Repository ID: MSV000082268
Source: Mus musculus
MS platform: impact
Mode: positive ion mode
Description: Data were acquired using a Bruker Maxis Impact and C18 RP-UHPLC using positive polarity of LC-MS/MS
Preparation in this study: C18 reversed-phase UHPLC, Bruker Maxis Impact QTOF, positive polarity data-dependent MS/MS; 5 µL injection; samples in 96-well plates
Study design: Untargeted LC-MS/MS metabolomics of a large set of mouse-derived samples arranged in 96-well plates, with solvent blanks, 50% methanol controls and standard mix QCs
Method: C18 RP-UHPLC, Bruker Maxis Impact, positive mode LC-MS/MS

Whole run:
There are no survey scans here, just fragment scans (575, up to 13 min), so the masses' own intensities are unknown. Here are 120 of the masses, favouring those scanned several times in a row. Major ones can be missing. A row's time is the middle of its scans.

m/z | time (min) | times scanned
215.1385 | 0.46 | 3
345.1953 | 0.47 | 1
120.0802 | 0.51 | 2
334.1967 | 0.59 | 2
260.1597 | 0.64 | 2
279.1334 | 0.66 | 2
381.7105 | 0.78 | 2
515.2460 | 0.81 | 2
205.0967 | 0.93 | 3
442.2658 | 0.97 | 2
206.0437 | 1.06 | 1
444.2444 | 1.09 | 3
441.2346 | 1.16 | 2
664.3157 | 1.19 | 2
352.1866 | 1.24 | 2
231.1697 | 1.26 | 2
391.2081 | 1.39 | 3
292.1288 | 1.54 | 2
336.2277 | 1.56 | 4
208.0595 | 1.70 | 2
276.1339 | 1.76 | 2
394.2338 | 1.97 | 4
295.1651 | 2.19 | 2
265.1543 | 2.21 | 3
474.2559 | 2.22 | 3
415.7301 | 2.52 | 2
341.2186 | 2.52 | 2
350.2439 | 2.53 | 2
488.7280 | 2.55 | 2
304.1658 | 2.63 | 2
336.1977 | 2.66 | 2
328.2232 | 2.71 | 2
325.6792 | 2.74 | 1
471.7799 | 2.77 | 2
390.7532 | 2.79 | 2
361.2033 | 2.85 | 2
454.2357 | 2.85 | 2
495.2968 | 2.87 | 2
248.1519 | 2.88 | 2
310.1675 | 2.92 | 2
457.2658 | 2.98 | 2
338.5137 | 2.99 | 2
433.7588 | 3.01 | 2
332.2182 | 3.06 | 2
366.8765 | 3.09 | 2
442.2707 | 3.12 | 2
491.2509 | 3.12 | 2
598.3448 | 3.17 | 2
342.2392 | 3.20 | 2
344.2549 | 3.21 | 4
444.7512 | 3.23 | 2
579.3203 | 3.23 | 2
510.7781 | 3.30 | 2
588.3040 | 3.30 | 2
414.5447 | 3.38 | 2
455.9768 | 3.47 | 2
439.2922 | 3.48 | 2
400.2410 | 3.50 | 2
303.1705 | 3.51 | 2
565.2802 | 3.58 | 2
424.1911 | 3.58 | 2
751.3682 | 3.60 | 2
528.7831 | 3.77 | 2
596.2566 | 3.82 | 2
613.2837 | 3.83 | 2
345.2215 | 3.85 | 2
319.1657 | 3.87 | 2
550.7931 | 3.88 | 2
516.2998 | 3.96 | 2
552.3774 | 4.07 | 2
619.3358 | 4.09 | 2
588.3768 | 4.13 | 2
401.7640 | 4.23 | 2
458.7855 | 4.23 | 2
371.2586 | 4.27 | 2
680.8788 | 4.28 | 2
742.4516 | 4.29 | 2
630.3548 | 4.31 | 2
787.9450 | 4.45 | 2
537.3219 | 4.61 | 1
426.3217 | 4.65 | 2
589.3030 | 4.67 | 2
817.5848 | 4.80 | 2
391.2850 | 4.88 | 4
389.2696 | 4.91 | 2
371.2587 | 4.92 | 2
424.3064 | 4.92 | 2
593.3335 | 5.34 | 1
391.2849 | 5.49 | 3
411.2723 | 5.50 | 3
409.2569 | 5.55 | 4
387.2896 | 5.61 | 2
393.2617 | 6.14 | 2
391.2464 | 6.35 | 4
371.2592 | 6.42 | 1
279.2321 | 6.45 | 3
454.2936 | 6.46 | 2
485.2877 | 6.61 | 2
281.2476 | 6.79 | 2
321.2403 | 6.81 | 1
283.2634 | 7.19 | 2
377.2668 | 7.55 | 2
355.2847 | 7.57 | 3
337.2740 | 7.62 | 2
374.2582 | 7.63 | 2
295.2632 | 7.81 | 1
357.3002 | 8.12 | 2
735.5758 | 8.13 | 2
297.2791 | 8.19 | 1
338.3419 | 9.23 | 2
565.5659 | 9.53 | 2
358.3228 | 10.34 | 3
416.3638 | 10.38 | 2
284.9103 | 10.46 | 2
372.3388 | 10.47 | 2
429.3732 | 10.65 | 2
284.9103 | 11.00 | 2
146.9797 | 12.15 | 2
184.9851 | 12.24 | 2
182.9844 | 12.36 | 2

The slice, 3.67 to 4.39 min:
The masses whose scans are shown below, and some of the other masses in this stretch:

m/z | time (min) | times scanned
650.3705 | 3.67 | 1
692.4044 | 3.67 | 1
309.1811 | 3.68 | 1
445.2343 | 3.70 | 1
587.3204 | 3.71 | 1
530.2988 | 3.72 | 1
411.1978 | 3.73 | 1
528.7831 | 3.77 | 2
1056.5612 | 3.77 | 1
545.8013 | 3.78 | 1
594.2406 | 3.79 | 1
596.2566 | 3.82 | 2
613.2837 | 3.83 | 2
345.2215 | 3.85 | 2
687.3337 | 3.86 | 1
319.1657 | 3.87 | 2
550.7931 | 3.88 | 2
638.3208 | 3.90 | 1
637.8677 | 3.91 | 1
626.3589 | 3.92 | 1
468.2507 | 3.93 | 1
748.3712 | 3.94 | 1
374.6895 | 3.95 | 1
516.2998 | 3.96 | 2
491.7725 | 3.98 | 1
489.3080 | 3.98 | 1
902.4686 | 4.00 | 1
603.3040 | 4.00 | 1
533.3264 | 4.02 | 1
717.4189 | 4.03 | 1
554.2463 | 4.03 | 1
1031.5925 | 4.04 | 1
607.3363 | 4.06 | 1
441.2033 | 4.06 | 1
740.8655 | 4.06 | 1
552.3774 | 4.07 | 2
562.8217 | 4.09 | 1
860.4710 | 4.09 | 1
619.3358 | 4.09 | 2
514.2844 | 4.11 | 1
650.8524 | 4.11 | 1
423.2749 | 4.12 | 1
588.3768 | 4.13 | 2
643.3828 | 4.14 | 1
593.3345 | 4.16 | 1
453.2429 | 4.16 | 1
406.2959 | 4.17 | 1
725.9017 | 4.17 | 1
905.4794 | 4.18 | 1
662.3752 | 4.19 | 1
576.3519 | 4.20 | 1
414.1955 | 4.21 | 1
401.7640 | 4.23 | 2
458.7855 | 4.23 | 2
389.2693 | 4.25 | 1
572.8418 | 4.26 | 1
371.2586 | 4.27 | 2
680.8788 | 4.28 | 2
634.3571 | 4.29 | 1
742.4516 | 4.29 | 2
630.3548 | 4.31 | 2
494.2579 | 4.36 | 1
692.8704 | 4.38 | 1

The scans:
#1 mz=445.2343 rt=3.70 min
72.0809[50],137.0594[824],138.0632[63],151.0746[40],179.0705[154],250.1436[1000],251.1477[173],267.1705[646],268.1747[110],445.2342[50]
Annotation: Tentatively JBIR-94, COc1cc(CCC(=O)NCCCCNC(=O)CCc2ccc(O)c(OC)c2)ccc1O (C24H32N2O6, [M+H]+). Class: Phenols.
Ranked candidates for C24H32N2O6 [M+H]+:
- JBIR-94, COc1cc(CCC(=O)NCCCCNC(=O)CCc2ccc(O)c(OC)c2)ccc1O 0.67
- not listed 0.33
Peaks:
- 445.2342 = precursor
- 267.1705 = C14H23N2O3+
- 250.1436 = C14H20NO3+
- 179.0705 = C10H11O3+
- 137.0594 = C8H9O2+
- 72.0809 = C4H10N+

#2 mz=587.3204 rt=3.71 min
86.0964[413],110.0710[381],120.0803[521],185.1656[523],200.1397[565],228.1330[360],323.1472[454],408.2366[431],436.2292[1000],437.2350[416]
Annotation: By mass alone: 86.0964 C5H12N+.

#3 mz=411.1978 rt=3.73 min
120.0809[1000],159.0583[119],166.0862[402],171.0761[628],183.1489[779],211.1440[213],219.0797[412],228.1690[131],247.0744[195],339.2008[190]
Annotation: Unassigned.

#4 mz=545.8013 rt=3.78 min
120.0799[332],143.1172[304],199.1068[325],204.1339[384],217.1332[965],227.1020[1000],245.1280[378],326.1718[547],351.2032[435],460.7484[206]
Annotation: Not annotated.

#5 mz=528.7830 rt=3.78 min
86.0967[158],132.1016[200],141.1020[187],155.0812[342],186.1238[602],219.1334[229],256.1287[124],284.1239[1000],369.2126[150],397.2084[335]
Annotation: By mass alone: 155.0812 C7H11N2O2+, 141.1020 C7H13N2O+, 86.0967 C5H12N+.

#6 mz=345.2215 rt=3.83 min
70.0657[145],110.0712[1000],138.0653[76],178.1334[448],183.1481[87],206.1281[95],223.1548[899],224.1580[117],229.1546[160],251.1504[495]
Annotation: Probably not a sample metabolite as such: magnesium adduct ion, MgC13H34N2O5Na+.

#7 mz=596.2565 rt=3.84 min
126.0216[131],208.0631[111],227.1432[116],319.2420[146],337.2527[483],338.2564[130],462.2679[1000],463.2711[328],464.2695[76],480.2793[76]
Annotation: Tentatively 3-Sulfocholyltaurine, CC(CCC(=O)NCCS(=O)(=O)O)C1CCC2C3C(O)CC4CC(OS(=O)(=O)O)CCC4(C)C3CC(O)C12C or a related isomer (C26H45NO10S2, [M+H]+). Class: Steroids and steroid derivatives.
Ranked candidates for C26H45NO10S2 [M+H]+:
- 3-Sulfocholyltaurine, CC(CCC(=O)NCCS(=O)(=O)O)C1CCC2C3C(O)CC4CC(OS(=O)(=O)O)CCC4(C)C3CC(O)C12C 0.40
- CC(CCC(=O)NCCS(=O)(=O)O)C1CCC2C3C(OS(=O)(=O)O)CC4CC(O)CCC4(C)C3CC(O)C12C 0.13
- CC(CCC(=O)NCCS(=O)(=O)O)C1CCC2C3C(OS(=O)(=O)O)C(O)C4CC(O)CCC4(C)C3CCC12C 0.06
- not listed 0.41
Peaks:
- 337.2527 = C24H33O+
- 319.2420 = C24H31+
- 227.1432 = C16H19O+
- 208.0631 = C7H14NO4S+
- 126.0216 = C2H8NO3S+

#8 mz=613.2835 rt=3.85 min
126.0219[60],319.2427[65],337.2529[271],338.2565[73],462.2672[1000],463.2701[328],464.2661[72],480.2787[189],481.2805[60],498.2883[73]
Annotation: Appears at about the same time as scan 7, and the two masses fit one molecule, C26H45NO10S2, as [M+H]+ there and [M+NH4]+ here. The ion is then C26H49N2O10S2+.
Ranked candidates for C26H45NO10S2 [M+NH4]+:
- 3-Sulfocholyltaurine, CC(CCC(=O)NCCS(=O)(=O)O)C1CCC2C3C(O)CC4CC(OS(=O)(=O)O)CCC4(C)C3CC(O)C12C 0.42
- CC(CCC(=O)NCCS(=O)(=O)O)C1CCC2C3C(OS(=O)(=O)O)CC4CC(O)CCC4(C)C3CC(O)C12C 0.06
- not listed 0.52
Peaks:
- 498.2883 = C23H48NO6S2+
- 464.2661 = C22H42NO7S+
- 126.0219 = C2H8NO3S+

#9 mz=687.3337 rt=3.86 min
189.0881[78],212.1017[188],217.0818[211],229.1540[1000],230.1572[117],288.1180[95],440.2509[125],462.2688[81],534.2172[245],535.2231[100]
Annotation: Unknown.

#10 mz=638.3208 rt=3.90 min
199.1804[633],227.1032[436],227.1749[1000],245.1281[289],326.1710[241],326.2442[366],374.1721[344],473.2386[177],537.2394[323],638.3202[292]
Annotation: Best ion formula, uncertain: C33H44N5O8+. A better scan would help confirm this.
Ranked candidates for C33H43N5O8 [M+H]+:
- CC(C)C(NC(=O)C(CCC(=O)O)NC(=O)C1CCCN1C(=O)C(N)Cc1ccccc1)C(=O)NC(Cc1ccccc1)C(=O)O (in silico) 0.14
- not listed 0.86
Peaks:
- 638.3202 = precursor
- 473.2386 = C24H33N4O6+
- 326.1710 = C15H24N3O5+
- 245.1281 = C14H17N2O2+
- 227.1749 = C12H23N2O2+
- 227.1032 = C10H15N2O4+
- 199.1804 = C11H23N2O+

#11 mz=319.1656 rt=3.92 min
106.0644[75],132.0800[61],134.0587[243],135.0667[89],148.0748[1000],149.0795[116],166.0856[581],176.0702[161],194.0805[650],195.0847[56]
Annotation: Ion C17H23N2O4+, likely [M+H]+ of C17H22N2O4; structure open.
Peaks:
- 194.0805 = C10H12NO3+
- 176.0702 = C10H10NO2+
- 166.0856 = C9H12NO2+
- 148.0748 = C9H10NO+
- 134.0587 = C8H8NO+
- 132.0800 = C9H10N+
- 106.0644 = C7H8N+

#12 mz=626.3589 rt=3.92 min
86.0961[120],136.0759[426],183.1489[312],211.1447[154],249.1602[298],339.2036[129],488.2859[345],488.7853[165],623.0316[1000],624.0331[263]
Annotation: By mass alone: 136.0759 C8H10NO+, 86.0961 C5H12N+.

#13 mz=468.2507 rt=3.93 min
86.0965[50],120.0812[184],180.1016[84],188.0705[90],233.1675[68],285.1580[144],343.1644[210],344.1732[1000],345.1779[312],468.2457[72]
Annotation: By mass alone: 86.0965 C5H12N+. Candidate ion formulas, none certain: C26H34N3O5+, score 0.22.

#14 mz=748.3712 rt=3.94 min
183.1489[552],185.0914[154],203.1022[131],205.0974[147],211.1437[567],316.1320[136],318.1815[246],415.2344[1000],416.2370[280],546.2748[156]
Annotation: Tentatively CSCCC(NC(=O)C(NC(=O)C(N)C(C)O)C(C)O)C(=O)N1CCCC1C(=O)NC(CC(C)C)C(=O)NC(Cc1c[nH]c2ccccc12)C(=O)O or a related isomer (C35H53N7O9S, [M+H]+). Class: Carboxylic acids and derivatives.
Peaks:
- 211.1437 = C11H19N2O2+
- 205.0974 = C11H13N2O2+
- 185.0914 = C8H13N2O3+
- 183.1489 = C10H19N2O+

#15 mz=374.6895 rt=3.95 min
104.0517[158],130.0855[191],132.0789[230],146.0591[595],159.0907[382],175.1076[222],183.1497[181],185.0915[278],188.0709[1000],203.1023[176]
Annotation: By mass alone: 159.0907 C10H11N2+.

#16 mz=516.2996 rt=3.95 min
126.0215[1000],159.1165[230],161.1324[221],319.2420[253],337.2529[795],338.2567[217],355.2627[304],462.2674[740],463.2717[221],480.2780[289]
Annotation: Ion C26H46NO7S+, likely [M+H]+ of C26H45NO7S; structure open. Class: Steroids and steroid derivatives.
Peaks:
- 480.2780 = C26H42NO5S+
- 462.2674 = C26H40NO4S+
- 355.2627 = C24H35O2+
- 337.2529 = C24H33O+
- 319.2420 = C24H31+
- 161.1324 = C12H17+
- 159.1165 = C12H15+
- 126.0215 = C2H8NO3S+

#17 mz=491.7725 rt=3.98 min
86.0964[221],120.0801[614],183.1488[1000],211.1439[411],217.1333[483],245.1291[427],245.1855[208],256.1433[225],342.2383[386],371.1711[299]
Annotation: By mass alone: 86.0964 C5H12N+.

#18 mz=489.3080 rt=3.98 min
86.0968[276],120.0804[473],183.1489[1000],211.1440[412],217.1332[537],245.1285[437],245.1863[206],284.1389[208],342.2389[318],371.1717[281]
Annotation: Ion C26H41N4O5+, likely [M+H]+ of C26H40N4O5; structure open. A better scan would help confirm this.
Peaks:
- 371.1717 = C21H25NO5+•
- 342.2389 = C17H32N3O4+
- 284.1389 = C16H18N3O2+
- 245.1863 = C12H25N2O3+
- 245.1285 = C14H17N2O2+
- 217.1332 = C13H17N2O+
- 211.1440 = C11H19N2O2+
- 183.1489 = C10H19N2O+
- 86.0968 = C5H12N+

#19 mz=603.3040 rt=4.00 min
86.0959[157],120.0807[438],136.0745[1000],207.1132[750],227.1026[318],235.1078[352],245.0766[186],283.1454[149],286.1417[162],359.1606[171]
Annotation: By mass alone: 86.0959 C5H12N+.

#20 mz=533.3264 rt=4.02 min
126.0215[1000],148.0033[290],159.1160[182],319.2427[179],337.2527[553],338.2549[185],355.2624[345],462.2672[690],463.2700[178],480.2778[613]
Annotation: Elutes with scan 16, and together they fit one molecule, C26H45NO7S, as [M+H]+ there and [M+NH4]+ here. Tentatively taurohyocholic acid, CC(CCC(=O)NCCS(=O)(=O)O)C1CCC2C3C(O)C(O)C4CC(O)CCC4(C)C3CCC12C (C26H45NO7S, [M+NH4]+). Class: Steroids and steroid derivatives.
Ranked candidates for C26H45NO7S [M+NH4]+:
- taurohyocholic acid, CC(CCC(=O)NCCS(=O)(=O)O)C1CCC2C3C(O)C(O)C4CC(O)CCC4(C)C3CCC12C 0.67
- CC(CCC(=O)NCCS(=O)(=O)O)C1CCC2C3(O)CCC4CC(O)CCC4(C)C3CC(O)C12C 0.05
- not listed 0.28
Peaks:
- 480.2778 = C26H42NO5S+
- 462.2672 = C26H40NO4S+
- 355.2624 = C24H35O2+
- 159.1160 = C12H15+
- 126.0215 = C2H8NO3S+

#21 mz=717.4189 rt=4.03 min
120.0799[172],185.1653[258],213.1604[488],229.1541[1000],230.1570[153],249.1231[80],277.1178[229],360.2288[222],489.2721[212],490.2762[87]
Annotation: Ion C36H57N6O9+, likely [M+H]+ of C36H56N6O9; structure open.
Peaks:
- 489.2721 = C25H37N4O6+
- 249.1231 = C13H17N2O3+
- 229.1541 = C11H21N2O3+
- 213.1604 = C11H21N2O2+
- 185.1653 = C10H21N2O+

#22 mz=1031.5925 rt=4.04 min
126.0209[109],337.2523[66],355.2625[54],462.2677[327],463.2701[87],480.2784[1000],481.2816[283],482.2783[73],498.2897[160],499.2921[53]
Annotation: Ion formula C52H91N2O14S2+; adduct and structure open. Class: Steroids and steroid derivatives.
Peaks:
- 482.2783 = C22H44NO8S+
- 355.2625 = C24H35O2+

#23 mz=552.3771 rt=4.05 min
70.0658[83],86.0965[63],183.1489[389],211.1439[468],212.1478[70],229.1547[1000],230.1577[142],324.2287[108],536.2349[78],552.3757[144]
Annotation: Ion C28H50N5O6+, likely [M+H]+ of C28H49N5O6; structure open. Class: Carboxylic acids and derivatives.
Ranked candidates for C28H49N5O6 [M+H]+:
- CC(C)CC(N)C(=O)N1CCCC1C(=O)NC(CC(C)C)C(=O)N1CCCC1C(=O)NC(CC(C)C)C(=O)O 0.33
- CCC(C)C(N)C(=O)N1CCCC1C(=O)NC(C(=O)N1CCCC1C(=O)NC(C(=O)O)C(C)CC)C(C)CC (in silico) 0.10
- not listed 0.57
Peaks:
- 552.3757 = precursor
- 229.1547 = C11H21N2O3+
- 211.1439 = C11H19N2O2+
- 183.1489 = C10H19N2O+
- 86.0965 = C5H12N+
- 70.0658 = C4H8N+

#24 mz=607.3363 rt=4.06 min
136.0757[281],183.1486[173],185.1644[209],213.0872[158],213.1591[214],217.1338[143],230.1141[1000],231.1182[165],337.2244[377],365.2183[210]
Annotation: By mass alone: 136.0757 C8H10NO+.

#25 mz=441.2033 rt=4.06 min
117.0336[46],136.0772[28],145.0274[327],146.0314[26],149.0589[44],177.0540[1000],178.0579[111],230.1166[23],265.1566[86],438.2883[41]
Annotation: Level 3: C24H28N2O6 | [M+H]+ | Diferuloyl putrescine or isomer | COc1cc(C=CC(=O)NCCCCNC(=O)C=Cc2ccc(O)c(OC)c2)ccc1O. (Benzenoids / Phenols).
Peaks:
- 265.1566 = C19H21O+
- 177.0540 = C10H9O3+
- 149.0589 = C9H9O2+
- 145.0274 = C9H5O2+
- 117.0336 = C8H5O+

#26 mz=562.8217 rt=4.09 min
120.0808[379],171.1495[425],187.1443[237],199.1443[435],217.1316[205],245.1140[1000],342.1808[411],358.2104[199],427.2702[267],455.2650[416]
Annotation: By mass alone: 171.1495 C9H19N2O+.

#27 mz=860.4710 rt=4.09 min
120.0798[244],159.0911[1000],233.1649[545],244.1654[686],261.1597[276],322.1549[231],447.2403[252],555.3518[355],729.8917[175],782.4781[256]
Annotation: By mass alone: 159.0911 C10H11N2+.

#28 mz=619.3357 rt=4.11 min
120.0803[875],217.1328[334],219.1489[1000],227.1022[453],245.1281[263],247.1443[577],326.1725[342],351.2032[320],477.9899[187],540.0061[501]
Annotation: Not annotated.

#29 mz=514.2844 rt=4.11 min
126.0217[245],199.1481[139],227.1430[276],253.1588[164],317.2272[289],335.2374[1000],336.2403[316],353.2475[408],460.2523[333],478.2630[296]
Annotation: Likely 7-oxo-taurodeoxycholate, CC(CCC(=O)NCCS(=O)(=O)O)C1CCC2C3C(=O)CC4CC(O)CCC4(C)C3CC(O)C12C (C26H43NO7S, [M+H]+). Class: Steroids and steroid derivatives.
Ranked candidates for C26H43NO7S [M+H]+:
- 7-oxo-taurodeoxycholate, CC(CCC(=O)NCCS(=O)(=O)O)C1CCC2C3C(=O)CC4CC(O)CCC4(C)C3CC(O)C12C 0.70
- not listed 0.30
Peaks:
- 478.2630 = C26H40NO5S+
- 460.2523 = C26H38NO4S+
- 353.2475 = C24H33O2+
- 253.1588 = C18H21O+
- 227.1430 = C16H19O+
- 199.1481 = C15H19+
- 126.0217 = C2H8NO3S+

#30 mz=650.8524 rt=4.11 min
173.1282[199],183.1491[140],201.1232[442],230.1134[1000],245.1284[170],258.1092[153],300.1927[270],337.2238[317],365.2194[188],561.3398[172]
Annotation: Unassigned.

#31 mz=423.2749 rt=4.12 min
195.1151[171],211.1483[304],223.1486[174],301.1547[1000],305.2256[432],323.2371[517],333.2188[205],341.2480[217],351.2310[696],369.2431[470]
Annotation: Losses from the precursor: 3 H2O to 369.2431.

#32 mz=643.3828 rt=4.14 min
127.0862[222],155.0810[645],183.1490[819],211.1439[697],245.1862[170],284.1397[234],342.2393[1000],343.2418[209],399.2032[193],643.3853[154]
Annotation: Ion C33H51N6O7+, likely [M+H]+ of C33H50N6O7; structure open. Class: Polypeptides.
Ranked candidates for C33H50N6O7 [M+H]+:
- CCC(C)C(NC(=O)C(NC(=O)C1CCCN1C(=O)C(Cc1ccccc1)NC(=O)C1CCCN1C(=O)CN)C(C)CC)C(=O)O 0.20
- CCC(C)C(NC(=O)C1CCCN1C(=O)C(Cc1ccccc1)NC(=O)C1CCCN1C(=O)CN)C(=O)NC(CC(C)C)C(=O)O 0.08
- not listed 0.72
Peaks:
- 643.3853 = precursor
- 245.1862 = C12H25N2O3+
- 211.1439 = C11H19N2O2+
- 183.1490 = C10H19N2O+
- 155.0810 = C7H11N2O2+
- 127.0862 = C6H11N2O+

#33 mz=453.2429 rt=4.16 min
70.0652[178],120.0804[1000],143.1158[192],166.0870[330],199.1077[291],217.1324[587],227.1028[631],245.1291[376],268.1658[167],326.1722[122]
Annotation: By mass alone: 70.0652 C4H8N+.

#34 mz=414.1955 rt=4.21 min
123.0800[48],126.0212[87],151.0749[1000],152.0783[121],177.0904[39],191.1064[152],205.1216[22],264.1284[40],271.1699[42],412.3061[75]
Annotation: Ion formula C20H32NO6S+; adduct and structure open. Class: Benzopyrans.
Peaks:
- 271.1699 = C18H23O2+
- 191.1064 = C12H15O2+
- 151.0749 = C9H11O2+
- 126.0212 = C2H8NO3S+
- 123.0800 = C8H11O+

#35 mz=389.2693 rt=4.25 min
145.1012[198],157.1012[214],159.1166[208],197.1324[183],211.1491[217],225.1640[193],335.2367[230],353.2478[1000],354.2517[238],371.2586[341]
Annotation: Neutral formula C24H40O6 ([M+H-2H2O]+); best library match 3alpha,6beta,7beta,12alpha-Tetrahydroxy-5beta-cholan-24-oic Acid, SMILES C1CC(C(C)CCC(=O)O)C2(C)C(O)CC3C(C(O)C(O)C4CC(O)CCC43C)C12. Ambiguous: 1beta-Hydroxycholic acid (CC(CCC(=O)O)C1CCC2C3C(O)CC4CC(O)CC(O)C4(C)C3CC(O)C12C) fits too. Compound class: Lipids and lipid-like molecules > Steroids and steroid derivatives.
Peaks:
- 371.2586 = C24H35O3+
- 353.2478 = C24H33O2+
- 335.2367 = C24H31O+
- 225.1640 = C17H21+
- 197.1324 = C15H17+
- 159.1166 = C12H15+
- 157.1012 = C12H13+
- 145.1012 = C11H13+

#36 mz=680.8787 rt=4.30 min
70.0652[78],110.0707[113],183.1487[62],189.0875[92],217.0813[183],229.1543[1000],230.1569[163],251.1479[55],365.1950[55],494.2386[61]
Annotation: By mass alone: 110.0707 C5H8N3+, 70.0652 C4H8N+.

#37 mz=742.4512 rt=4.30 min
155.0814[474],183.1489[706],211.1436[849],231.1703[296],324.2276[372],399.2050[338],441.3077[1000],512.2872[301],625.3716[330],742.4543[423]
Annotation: Tentatively CCC(C)C(NC(=O)C(NC(=O)C1CCCN1C(=O)C(Cc1ccccc1)NC(=O)C1CCCN1C(=O)CN)C(C)CC)C(=O)NC(C(=O)O)C(C)C or a related isomer (C38H59N7O8, [M+H]+). Class: Polypeptides.
Ranked candidates for C38H59N7O8 [M+H]+:
- CCC(C)C(NC(=O)C(NC(=O)C1CCCN1C(=O)C(Cc1ccccc1)NC(=O)C1CCCN1C(=O)CN)C(C)CC)C(=O)NC(C(=O)O)C(C)C 0.42
- CCC(C)C(NC(=O)C1CCCN1C(=O)C(Cc1ccccc1)NC(=O)C1CCCN1C(=O)CN)C(=O)NC(CC(C)C)C(=O)NC(C(=O)O)C(C)C 0.12
- not listed 0.46
Peaks:
- 742.4543 = precursor
- 512.2872 = C27H38N5O5+
- 399.2050 = C26H27N2O2+
- 324.2276 = C17H30N3O3+
- 231.1703 = C11H23N2O3+
- 211.1436 = C11H19N2O2+
- 183.1489 = C10H19N2O+
- 155.0814 = C7H11N2O2+

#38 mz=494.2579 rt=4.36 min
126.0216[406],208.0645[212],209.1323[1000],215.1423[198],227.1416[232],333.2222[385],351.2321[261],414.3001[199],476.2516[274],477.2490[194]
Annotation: Ion formula C26H40NO6S+; adduct and structure open. Class: Steroids and steroid derivatives.
Ranked candidates:
- CC(CCC(=O)NCCS(=O)(=O)O)C1CCC2C3C(O)CC4=CC(=O)CCC4(C)C3CC(O)C12C as [M+H-H2O]+ (in silico) 0.12
- CC(CCC(=O)NCCS(=O)(=O)O)C1CCC2C3C=CC4=CC(=O)CCC4(C)C3CC(O)C12C as [M+H]+ (in silico) 0.09
- not listed 0.79
Peaks:
- 414.3001 = C26H40NO3+
- 351.2321 = C24H31O2+
- 227.1416 = C16H19O+
- 215.1423 = C15H19O+
- 209.1323 = C16H17+
- 126.0216 = C2H8NO3S+

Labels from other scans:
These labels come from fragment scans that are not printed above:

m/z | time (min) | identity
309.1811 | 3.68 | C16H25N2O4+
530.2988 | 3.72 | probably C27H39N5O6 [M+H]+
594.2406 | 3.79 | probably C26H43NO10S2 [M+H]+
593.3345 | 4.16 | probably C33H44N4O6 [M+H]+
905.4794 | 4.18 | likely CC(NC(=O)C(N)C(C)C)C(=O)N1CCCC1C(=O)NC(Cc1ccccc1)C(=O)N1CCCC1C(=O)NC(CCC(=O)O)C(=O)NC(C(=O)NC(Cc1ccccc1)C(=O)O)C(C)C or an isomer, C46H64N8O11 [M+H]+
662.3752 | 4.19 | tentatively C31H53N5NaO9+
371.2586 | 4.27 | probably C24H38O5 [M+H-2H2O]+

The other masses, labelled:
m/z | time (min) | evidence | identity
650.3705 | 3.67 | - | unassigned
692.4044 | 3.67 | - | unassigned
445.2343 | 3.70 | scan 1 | tentatively JBIR-94, C24H32N2O6 [M+H]+
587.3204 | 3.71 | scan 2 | unassigned
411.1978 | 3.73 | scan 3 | unassigned
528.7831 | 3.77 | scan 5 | unassigned
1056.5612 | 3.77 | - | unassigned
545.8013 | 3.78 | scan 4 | unassigned
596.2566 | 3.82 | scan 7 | tentatively 3-Sulfocholyltaurine or an isomer, C26H45NO10S2 [M+H]+
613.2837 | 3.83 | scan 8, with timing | probably [M+NH4]+ of the molecule that gives 596.2566 (tentatively 3-Sulfocholyltaurine or an isomer)
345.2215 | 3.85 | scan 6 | probably a magnesium adduct ion
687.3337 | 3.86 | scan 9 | unassigned
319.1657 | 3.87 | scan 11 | probably C17H22N2O4 [M+H]+
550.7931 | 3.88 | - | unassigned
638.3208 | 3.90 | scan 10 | tentatively C33H44N5O8+
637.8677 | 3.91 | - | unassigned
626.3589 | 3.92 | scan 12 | unassigned
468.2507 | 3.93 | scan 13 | unassigned
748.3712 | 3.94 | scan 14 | tentatively CSCCC(NC(=O)C(NC(=O)C(N)C(C)O)C(C)O)C(=O)N1CCCC1C(=O)NC(CC(C)C)C(=O)NC(Cc1c[nH]c2ccccc12)C(=O)O or an isomer, C35H53N7O9S [M+H]+
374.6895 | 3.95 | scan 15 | unassigned
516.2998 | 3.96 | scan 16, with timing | probably [M+H]+ of the molecule that gives 533.3264 (tentatively taurohyocholic acid)
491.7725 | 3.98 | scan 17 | unassigned
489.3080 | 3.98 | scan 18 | probably C26H40N4O5 [M+H]+
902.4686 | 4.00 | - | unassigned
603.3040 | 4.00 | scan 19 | unassigned
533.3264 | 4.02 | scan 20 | tentatively taurohyocholic acid, C26H45NO7S [M+NH4]+
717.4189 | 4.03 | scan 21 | probably C36H56N6O9 [M+H]+
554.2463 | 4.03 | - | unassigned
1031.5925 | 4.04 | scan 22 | C52H91N2O14S2+
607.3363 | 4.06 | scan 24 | unassigned
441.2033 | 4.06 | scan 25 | tentatively Diferuloyl putrescine or an isomer, C24H28N2O6 [M+H]+
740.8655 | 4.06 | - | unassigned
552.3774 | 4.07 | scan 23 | probably C28H49N5O6 [M+H]+
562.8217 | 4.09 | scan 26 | unassigned
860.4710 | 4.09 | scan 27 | unassigned
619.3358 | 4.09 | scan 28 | unassigned
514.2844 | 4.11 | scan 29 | likely 7-oxo-taurodeoxycholate, C26H43NO7S [M+H]+
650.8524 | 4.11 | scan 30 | unassigned
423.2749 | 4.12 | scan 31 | unassigned
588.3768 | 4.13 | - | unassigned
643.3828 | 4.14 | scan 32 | probably C33H50N6O7 [M+H]+
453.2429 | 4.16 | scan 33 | unassigned
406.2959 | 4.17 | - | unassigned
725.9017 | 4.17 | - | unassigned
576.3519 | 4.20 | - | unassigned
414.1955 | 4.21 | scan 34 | C20H32NO6S+
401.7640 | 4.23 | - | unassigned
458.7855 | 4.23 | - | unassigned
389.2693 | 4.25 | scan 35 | putatively 3alpha,6beta,7beta,12alpha-Tetrahydroxy-5beta-cholan-24-oic Acid or an isomer, C24H40O6 [M+H-2H2O]+
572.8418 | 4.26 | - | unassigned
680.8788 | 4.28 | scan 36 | unassigned
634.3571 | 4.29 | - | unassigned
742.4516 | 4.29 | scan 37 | tentatively CCC(C)C(NC(=O)C(NC(=O)C1CCCN1C(=O)C(Cc1ccccc1)NC(=O)C1CCCN1C(=O)CN)C(C)CC)C(=O)NC(C(=O)O)C(C)C or an isomer, C38H59N7O8 [M+H]+
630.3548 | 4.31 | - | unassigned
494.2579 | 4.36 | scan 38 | C26H40NO6S+
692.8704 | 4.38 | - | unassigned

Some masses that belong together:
- At 3.82 min, 2 masses probably come from one molecule, tentatively 3-Sulfocholyltaurine or an isomer (C26H45NO10S2): 596.2566 [M+H]+ and 613.2837 [M+NH4]+.
- At 4.02 min, 2 masses probably come from one molecule, tentatively taurohyocholic acid (C26H45NO7S): 533.3264 [M+NH4]+ and 516.2998 [M+H]+.